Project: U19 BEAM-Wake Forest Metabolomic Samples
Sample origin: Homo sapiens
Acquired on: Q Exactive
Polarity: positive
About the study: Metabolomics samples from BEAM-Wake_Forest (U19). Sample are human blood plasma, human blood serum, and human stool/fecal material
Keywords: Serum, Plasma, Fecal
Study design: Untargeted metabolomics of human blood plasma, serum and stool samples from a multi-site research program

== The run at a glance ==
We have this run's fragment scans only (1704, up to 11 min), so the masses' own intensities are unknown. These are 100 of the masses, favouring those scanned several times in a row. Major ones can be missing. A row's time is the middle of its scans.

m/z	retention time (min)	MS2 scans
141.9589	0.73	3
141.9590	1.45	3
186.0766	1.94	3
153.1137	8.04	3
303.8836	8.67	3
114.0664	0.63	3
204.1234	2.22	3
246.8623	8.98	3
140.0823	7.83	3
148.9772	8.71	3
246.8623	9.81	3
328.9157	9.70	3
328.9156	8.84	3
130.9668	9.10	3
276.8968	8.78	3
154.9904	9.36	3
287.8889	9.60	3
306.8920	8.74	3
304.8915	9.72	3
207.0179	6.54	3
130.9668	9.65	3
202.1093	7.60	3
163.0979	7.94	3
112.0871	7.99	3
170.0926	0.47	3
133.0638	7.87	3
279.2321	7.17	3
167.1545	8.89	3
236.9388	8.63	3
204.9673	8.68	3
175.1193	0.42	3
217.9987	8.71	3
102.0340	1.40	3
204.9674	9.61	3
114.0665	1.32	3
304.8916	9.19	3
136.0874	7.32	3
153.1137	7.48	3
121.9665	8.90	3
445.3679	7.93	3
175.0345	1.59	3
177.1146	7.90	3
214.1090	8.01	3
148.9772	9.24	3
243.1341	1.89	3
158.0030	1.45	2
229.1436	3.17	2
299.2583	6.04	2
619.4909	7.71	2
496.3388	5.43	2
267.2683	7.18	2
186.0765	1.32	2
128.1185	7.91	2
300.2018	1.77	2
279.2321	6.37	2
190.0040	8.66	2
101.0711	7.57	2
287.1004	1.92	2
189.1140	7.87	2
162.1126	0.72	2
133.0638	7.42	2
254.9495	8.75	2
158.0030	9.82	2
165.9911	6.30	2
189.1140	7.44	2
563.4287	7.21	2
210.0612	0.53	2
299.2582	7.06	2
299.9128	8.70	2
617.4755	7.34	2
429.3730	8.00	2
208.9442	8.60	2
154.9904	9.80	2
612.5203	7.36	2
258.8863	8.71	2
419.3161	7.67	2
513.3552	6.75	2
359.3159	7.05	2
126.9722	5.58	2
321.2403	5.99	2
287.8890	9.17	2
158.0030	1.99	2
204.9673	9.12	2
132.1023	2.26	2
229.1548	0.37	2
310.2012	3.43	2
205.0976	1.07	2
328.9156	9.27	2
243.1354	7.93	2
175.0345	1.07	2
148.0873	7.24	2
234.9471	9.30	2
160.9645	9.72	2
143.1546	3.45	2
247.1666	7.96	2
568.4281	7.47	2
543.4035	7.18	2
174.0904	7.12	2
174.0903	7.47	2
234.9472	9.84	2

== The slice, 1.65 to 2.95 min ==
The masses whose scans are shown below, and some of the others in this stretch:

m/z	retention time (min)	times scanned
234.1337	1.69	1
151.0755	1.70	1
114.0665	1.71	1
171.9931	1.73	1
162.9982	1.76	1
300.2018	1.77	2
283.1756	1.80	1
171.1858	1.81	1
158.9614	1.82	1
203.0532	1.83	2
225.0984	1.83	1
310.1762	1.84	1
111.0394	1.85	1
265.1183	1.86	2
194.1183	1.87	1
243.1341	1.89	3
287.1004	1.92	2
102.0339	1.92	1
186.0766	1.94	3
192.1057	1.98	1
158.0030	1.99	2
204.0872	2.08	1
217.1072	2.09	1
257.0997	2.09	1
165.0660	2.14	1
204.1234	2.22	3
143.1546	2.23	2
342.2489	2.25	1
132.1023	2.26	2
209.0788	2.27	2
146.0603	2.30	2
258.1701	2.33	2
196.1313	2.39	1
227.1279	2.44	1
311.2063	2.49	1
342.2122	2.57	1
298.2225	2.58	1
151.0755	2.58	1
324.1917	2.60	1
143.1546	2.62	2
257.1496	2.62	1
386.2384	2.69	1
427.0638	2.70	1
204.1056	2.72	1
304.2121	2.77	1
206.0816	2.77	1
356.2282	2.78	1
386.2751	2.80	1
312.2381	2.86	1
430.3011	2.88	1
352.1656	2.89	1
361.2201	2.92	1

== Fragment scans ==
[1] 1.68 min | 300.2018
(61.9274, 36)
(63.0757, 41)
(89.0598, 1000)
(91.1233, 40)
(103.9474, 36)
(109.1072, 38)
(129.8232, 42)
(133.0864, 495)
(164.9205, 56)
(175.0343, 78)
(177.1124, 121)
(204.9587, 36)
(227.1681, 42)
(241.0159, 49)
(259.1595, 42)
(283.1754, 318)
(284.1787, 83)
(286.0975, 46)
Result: [M+NH4]+ of C12H26O7; a weak lead is Hexaethylene glycol, OCCOCCOCCOCCOCCOCCO or something close to it. This scan alone may not settle the call. (p = 0.54).
Candidates for C12H26O7 [M+NH4]+, with the chance of each: Hexaethylene glycol, OCCOCCOCCOCCOCCOCCO, p=27% | none of these, p=73%
Peaks: 283.1754 = C12H27O7+ loss of NH3 | 133.0864 = C6H13O3+ | 89.0598 = C4H9O2+

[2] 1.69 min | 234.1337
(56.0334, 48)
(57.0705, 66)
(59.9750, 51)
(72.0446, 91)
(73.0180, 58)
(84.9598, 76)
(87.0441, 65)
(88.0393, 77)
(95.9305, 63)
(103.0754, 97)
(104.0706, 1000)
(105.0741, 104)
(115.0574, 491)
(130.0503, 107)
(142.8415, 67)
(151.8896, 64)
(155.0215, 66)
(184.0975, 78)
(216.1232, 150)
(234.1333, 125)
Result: [M+H]+ of C10H19NO5; a weak lead is Methyl pantothenate, COC(=O)CCNC(=O)C(O)C(C)(C)CO or something close to it. (p = 0.51).
Candidates for C10H19NO5 [M+H]+, with the chance of each: Methyl pantothenate, COC(=O)CCNC(=O)C(O)C(C)(C)CO, p=44% | none of these, p=56%
Peaks: 234.1333 = C10H20NO5+ precursor | 216.1232 = C10H18NO4+ loss of H2O | 184.0975 = C9H14NO3+ | 130.0503 = C5H8NO3+ | 104.0706 = C4H10NO2+ | 103.0754 = C5H11O2+ | 88.0393 = C3H6NO2+ | 87.0441 = C4H7O2+ | 72.0446 = C3H6NO+ | 57.0705 = C4H9+

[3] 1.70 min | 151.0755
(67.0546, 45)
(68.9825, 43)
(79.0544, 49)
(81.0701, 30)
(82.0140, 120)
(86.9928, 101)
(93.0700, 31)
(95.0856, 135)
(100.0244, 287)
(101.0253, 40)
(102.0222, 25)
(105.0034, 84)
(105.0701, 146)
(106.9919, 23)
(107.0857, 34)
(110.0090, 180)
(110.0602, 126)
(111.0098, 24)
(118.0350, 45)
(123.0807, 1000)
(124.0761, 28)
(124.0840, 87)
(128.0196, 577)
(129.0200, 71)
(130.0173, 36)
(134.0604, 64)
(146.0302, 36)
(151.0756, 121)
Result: Composition C9H11O2+; not identified further. Possibly formed in the source.

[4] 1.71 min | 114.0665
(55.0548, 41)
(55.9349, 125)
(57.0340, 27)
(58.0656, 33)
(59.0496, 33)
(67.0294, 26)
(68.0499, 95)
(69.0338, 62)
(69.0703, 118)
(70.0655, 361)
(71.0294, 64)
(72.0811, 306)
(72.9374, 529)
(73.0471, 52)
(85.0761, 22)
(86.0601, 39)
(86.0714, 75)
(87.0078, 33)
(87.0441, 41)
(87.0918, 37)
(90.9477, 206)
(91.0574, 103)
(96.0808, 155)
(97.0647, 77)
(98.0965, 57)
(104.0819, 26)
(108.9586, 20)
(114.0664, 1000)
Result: Best ion formula, uncertain: C4H8N3O+.

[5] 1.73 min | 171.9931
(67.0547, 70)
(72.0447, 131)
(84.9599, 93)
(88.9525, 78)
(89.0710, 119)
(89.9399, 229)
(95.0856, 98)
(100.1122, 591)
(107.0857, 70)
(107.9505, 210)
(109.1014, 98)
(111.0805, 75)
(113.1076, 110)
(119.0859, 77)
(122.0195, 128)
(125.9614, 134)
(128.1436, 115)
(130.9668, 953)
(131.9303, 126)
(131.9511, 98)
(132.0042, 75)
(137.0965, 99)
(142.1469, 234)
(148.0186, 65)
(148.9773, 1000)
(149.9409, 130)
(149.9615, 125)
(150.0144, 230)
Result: Reads as iron adduct ion (FeC4H8N2O2+). (p = 0.97)

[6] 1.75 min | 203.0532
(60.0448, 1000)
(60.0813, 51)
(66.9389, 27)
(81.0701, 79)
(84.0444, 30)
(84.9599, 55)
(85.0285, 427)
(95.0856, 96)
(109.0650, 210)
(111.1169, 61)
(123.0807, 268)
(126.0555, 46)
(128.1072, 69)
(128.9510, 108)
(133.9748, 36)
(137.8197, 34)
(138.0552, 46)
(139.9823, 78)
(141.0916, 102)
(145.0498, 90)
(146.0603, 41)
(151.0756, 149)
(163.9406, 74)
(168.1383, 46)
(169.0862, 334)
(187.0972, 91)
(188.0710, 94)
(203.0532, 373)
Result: Best ion formula, uncertain: C6H12NaO6+. This ion alone may not settle the call. Some main peaks are unassigned, so the spectrum may be mixed.

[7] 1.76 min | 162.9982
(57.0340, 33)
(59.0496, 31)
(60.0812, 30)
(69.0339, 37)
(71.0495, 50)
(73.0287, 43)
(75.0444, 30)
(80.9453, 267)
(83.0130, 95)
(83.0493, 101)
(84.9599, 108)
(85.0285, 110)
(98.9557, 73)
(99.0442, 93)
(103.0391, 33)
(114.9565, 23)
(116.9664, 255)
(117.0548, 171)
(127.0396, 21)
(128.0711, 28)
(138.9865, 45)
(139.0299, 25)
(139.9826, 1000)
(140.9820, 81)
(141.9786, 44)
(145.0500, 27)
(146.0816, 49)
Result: Reads as inorganic or metal-containing ion. This scan alone may not settle the call. (p = 0.78)

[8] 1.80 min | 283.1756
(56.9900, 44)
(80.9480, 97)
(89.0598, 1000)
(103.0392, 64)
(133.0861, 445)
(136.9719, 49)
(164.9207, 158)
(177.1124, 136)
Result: Appears at about the same time as scan 1, and the two masses fit one molecule, C12H26O7, as [M+NH4]+ there and [M+H]+ here. C12H26O7, seen as [M+H]+; assigned to Hexaethylene glycol, OCCOCCOCCOCCOCCOCCO. (p = 0.95).
Candidates for C12H26O7 [M+H]+, with the chance of each: Hexaethylene glycol, OCCOCCOCCOCCOCCOCCO, p=95% | none of these, p=5%
Peaks: 177.1124 = C8H17O4+ from *CCOCCOCCOCCO | 133.0861 = C6H13O3+ from *CCOCCOCCO | 103.0392 = C4H7O3+ | 89.0598 = C4H9O2+ from *CCOCCO

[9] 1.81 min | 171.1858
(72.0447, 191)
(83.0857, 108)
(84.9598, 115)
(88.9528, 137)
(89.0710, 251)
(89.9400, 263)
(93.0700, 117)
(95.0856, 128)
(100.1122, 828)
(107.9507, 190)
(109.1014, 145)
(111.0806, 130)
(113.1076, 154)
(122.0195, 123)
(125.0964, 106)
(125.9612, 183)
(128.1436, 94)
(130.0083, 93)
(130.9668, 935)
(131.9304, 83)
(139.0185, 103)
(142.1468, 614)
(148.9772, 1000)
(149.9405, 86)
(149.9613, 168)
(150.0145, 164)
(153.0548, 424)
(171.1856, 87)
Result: Composition C10H23N2+; not identified further. This scan alone may not settle the call. Some main peaks are unassigned, so the spectrum may be mixed.

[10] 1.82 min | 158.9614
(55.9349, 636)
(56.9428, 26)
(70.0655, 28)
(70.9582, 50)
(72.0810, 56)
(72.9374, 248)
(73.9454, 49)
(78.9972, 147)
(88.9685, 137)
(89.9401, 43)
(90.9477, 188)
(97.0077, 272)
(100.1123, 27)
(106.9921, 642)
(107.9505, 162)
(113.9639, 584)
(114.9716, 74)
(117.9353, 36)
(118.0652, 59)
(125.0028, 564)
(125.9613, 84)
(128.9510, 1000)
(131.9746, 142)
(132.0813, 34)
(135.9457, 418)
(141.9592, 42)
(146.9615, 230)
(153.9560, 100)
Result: Reads as salt cluster ion. (p = 0.80)

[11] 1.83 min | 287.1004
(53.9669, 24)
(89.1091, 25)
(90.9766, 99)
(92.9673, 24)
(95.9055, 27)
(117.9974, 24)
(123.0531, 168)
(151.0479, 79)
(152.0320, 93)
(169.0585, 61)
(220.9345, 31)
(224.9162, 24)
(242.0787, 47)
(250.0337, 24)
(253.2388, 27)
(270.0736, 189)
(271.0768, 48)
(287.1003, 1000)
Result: Likely Phenylacetylglutamine, NC(=O)CCC(NC(=O)Cc1ccccc1)C(=O)O (C13H16N2O4, [M+Na]+). (p = 0.73). Class: Carboxylic acids and derivatives. This scan alone may not settle the call.
Candidates for C13H16N2O4 [M+Na]+, with the chance of each: Phenylacetylglutamine, NC(=O)CCC(NC(=O)Cc1ccccc1)C(=O)O, p=73% | none of these, p=27%
Peaks: 287.1003 = C13H16N2NaO4+ precursor | 270.0736 = C13H13NNaO4+ loss of NH3 | 242.0787 = C12H13NNaO3+ loss of CH3NO | 169.0585 = C5H10N2NaO3+ | 152.0320 = C5H7NNaO3+ | 151.0479 = C5H8N2NaO2+ | 123.0531 = C4H8N2NaO+

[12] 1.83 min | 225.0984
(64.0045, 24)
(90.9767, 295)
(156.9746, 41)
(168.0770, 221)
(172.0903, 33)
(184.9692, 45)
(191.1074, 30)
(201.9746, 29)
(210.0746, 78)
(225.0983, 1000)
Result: Likely formula C9H12N4O3 ([M+H]+, ion C9H13N4O3+).

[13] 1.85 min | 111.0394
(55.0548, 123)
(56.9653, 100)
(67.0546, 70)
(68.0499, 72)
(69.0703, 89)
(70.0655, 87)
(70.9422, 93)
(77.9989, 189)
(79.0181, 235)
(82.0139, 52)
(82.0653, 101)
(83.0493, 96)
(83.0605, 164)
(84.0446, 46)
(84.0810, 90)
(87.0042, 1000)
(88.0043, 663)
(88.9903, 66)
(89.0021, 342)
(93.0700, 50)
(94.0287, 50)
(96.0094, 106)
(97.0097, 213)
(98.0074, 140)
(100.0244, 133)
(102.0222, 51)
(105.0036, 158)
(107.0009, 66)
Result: Unassigned.

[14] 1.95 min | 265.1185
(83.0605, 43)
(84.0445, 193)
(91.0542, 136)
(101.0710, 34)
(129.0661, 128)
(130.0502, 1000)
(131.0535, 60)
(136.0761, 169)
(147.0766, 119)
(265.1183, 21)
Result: Comes out with scan 11, and together they fit one molecule, C13H16N2O4, as [M+Na]+ there and [M+H]+ here. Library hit: Phenylacetylglutamine; C13H16N2O4; [M+H]+; NC(=O)CCC(NC(=O)Cc1ccccc1)C(=O)O.
Peaks: 265.1183 = C13H17N2O4+ precursor | 147.0766 = C5H11N2O3+ from *NC(CCC(N)=O)C(=O)O | 136.0761 = C8H10NO+ from *NC(=O)Cc1ccccc1 | 130.0502 = C5H8NO3+ from *C(CCC(N)=O)C(=O)O | 129.0661 = C5H9N2O2+ | 101.0710 = C4H9N2O+ | 91.0542 = C7H7+ benzyl/tropylium | 84.0445 = C4H6NO+ | 83.0605 = C4H7N2+

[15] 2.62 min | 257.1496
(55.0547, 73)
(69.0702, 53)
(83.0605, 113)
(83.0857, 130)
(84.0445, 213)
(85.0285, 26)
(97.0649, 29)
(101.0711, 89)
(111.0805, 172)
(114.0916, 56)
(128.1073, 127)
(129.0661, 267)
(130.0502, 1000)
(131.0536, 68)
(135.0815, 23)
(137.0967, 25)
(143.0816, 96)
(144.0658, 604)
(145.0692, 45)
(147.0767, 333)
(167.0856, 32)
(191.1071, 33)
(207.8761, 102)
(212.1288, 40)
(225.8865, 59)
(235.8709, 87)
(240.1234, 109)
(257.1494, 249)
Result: [M+H]+ of C12H20N2O4; a weak lead is 5-amino-2-(hept-2-enoylamino)-5-oxopentanoic acid, CCCCC=CC(=O)NC(CCC(N)=O)C(=O)O or something close to it. This structure is predicted, not taken from a compound database. (p = 0.68).
Peaks: 257.1494 = C12H21N2O4+ precursor | 240.1234 = C12H18NO4+ loss of NH3 | 147.0767 = C5H11N2O3+ | 144.0658 = C6H10NO3+ | 143.0816 = C6H11N2O2+ | 130.0502 = C5H8NO3+ | 129.0661 = C5H9N2O2+ | 128.1073 = C7H14NO+ | 114.0916 = C6H12NO+ | 111.0805 = C7H11O+ | 101.0711 = C4H9N2O+ | 84.0445 = C4H6NO+ | 83.0857 = C6H11+ | 83.0605 = C4H7N2+ | 69.0702 = C5H9+ | 55.0547 = C4H7+

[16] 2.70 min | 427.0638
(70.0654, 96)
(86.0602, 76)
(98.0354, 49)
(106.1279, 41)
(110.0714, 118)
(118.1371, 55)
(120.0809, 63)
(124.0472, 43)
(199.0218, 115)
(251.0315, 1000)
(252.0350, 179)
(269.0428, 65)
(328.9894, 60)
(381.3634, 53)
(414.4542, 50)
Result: Likely formula C19H16O10 ([M+Na]+, ion C19H16NaO10+). This ion alone may not settle the call. (p = 0.77).
Peaks: 269.0428 = C13H10NaO5+ | 251.0315 = C13H8NaO4+ | 199.0218 = C6H8NaO6+

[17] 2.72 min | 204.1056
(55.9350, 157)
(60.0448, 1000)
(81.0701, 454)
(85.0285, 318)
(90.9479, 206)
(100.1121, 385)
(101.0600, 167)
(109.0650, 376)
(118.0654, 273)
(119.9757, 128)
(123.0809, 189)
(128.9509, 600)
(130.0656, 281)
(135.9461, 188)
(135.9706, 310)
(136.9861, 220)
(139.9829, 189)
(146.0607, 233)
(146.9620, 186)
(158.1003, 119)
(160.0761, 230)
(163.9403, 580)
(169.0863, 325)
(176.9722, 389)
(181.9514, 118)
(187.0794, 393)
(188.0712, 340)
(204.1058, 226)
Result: Composition C9H18NO2S+; not identified further. This scan alone may not settle the call. Some main peaks are unassigned, so the spectrum may be mixed.

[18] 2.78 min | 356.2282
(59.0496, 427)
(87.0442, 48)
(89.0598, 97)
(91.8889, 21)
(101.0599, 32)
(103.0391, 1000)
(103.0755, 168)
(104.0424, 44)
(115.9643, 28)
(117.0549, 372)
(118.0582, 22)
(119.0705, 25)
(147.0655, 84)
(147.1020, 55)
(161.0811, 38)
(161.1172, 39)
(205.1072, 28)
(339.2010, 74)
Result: [M+NH4]+ of C15H30O8; a weak lead is CCOC(=O)COCCOCCOCCOCCOCCOC or something close to it. (p = 0.51).
Candidates for C15H30O8 [M+NH4]+, with the chance of each: CCOCCOCCOCCOCCOCCOCC(=O)OC, p=6% | CCOC(=O)COCCOCCOCCOCCOCCOC, p=6% | none of these, p=88%
Peaks: 339.2010 = C15H31O8+ loss of NH3 | 147.1020 = C7H15O3+ | 147.0655 = C6H11O4+ | 117.0549 = C5H9O3+ | 103.0755 = C5H11O2+ | 103.0391 = C4H7O3+ | 89.0598 = C4H9O2+ | 87.0442 = C4H7O2+ | 59.0496 = C3H7O+

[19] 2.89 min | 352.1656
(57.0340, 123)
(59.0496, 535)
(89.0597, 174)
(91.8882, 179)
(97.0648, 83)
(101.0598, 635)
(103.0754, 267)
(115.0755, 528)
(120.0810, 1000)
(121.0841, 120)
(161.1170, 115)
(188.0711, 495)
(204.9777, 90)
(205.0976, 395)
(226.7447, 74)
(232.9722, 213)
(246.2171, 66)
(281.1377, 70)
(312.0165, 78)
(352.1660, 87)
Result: [M+H]+ of C20H21N3O3; probably H-phe-trp-oh, NC(Cc1ccccc1)C(=O)NC(Cc1c[nH]c2ccccc12)C(=O)O or a near isomer. This scan alone may not settle the call. (p = 0.90).
Peaks: 352.1660 = C20H22N3O3+ precursor | 205.0976 = C11H13N2O2+ | 188.0711 = C11H10NO2+ | 120.0810 = C8H10N+ | 115.0755 = C6H11O2+ | 103.0754 = C5H11O2+ | 101.0598 = C5H9O2+ | 97.0648 = C6H9O+ | 59.0496 = C3H7O+ | 57.0340 = C3H5O+

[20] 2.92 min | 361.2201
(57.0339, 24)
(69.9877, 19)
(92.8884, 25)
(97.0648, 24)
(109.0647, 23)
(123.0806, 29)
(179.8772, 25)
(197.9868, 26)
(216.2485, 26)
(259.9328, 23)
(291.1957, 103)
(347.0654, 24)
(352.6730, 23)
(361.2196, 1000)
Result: Composition C16H34NaO7+; not identified further. This ion alone may not settle the call.

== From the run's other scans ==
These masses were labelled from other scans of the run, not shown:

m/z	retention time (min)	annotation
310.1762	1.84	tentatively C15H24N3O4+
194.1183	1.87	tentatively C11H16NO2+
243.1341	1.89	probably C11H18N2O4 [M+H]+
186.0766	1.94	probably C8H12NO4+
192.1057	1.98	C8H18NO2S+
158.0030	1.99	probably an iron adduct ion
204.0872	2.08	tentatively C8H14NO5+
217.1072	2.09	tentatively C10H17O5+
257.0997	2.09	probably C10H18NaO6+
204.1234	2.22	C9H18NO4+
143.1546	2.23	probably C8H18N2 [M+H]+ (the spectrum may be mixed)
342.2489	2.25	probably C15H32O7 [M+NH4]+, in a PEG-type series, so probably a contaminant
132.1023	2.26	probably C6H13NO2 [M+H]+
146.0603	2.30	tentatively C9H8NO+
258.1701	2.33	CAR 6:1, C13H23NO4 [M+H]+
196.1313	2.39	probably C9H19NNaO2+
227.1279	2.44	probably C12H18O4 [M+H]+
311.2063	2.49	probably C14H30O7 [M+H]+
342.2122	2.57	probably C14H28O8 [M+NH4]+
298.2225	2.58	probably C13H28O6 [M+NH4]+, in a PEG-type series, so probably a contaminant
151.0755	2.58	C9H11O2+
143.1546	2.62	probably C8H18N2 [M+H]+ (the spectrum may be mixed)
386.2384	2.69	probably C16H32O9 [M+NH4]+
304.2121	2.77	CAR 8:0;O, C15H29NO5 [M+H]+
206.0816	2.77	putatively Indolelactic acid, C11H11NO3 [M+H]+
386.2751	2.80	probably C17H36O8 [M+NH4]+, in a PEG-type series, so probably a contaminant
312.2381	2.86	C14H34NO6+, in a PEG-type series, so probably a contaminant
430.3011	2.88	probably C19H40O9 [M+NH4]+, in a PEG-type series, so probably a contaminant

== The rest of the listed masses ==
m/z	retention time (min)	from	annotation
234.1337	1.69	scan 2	tentatively Methyl pantothenate or an isomer, C10H19NO5 [M+H]+
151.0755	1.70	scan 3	probably C9H11O2+
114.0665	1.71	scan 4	tentatively C4H8N3O+
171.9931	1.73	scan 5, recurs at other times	probably an iron adduct ion (perhaps background, or a peak's tail)
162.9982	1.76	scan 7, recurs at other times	probably an inorganic or metal-containing ion (perhaps background, or a peak's tail)
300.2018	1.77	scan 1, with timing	probably [M+NH4]+ of the molecule that gives 283.1756 (Hexaethylene glycol), usually a lab contaminant
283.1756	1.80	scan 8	Hexaethylene glycol, C12H26O7 [M+H]+, usually a lab contaminant
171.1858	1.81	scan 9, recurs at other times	probably C10H23N2+ (the spectrum may be mixed) (perhaps background, or a peak's tail)
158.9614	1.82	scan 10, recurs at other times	probably a salt cluster ion (perhaps background, or a peak's tail)
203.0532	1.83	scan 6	tentatively C6H12NaO6+ (the spectrum may be mixed)
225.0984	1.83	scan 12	probably C9H12N4O3 [M+H]+
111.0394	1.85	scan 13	unassigned
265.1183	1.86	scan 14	putatively Phenylacetylglutamine, C13H16N2O4 [M+H]+
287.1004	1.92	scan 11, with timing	probably [M+Na]+ of the molecule that gives 265.1183 (putatively Phenylacetylglutamine)
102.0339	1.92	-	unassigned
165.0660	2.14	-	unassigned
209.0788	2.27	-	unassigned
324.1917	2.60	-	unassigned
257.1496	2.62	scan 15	tentatively 5-amino-2-(hept-2-enoylamino)-5-oxopentanoic acid or an isomer, C12H20N2O4 [M+H]+
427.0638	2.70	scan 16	probably C19H16O10 [M+Na]+
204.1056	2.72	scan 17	probably C9H18NO2S+ (the spectrum may be mixed)
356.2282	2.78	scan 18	tentatively CCOC(=O)COCCOCCOCCOCCOCCOC or an isomer, C15H30O8 [M+NH4]+, usually a lab contaminant
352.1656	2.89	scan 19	likely H-phe-trp-oh or an isomer, C20H21N3O3 [M+H]+
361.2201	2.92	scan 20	probably C16H34NaO7+

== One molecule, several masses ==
- At 1.80 min, 2 masses probably come from one molecule, Hexaethylene glycol (C12H26O7), usually a lab contaminant: 283.1756 [M+H]+ and 300.2018 [M+NH4]+.
- At 1.86 min, 2 masses probably come from one molecule, putatively Phenylacetylglutamine (C13H16N2O4): 265.1183 [M+H]+ and 287.1004 [M+Na]+.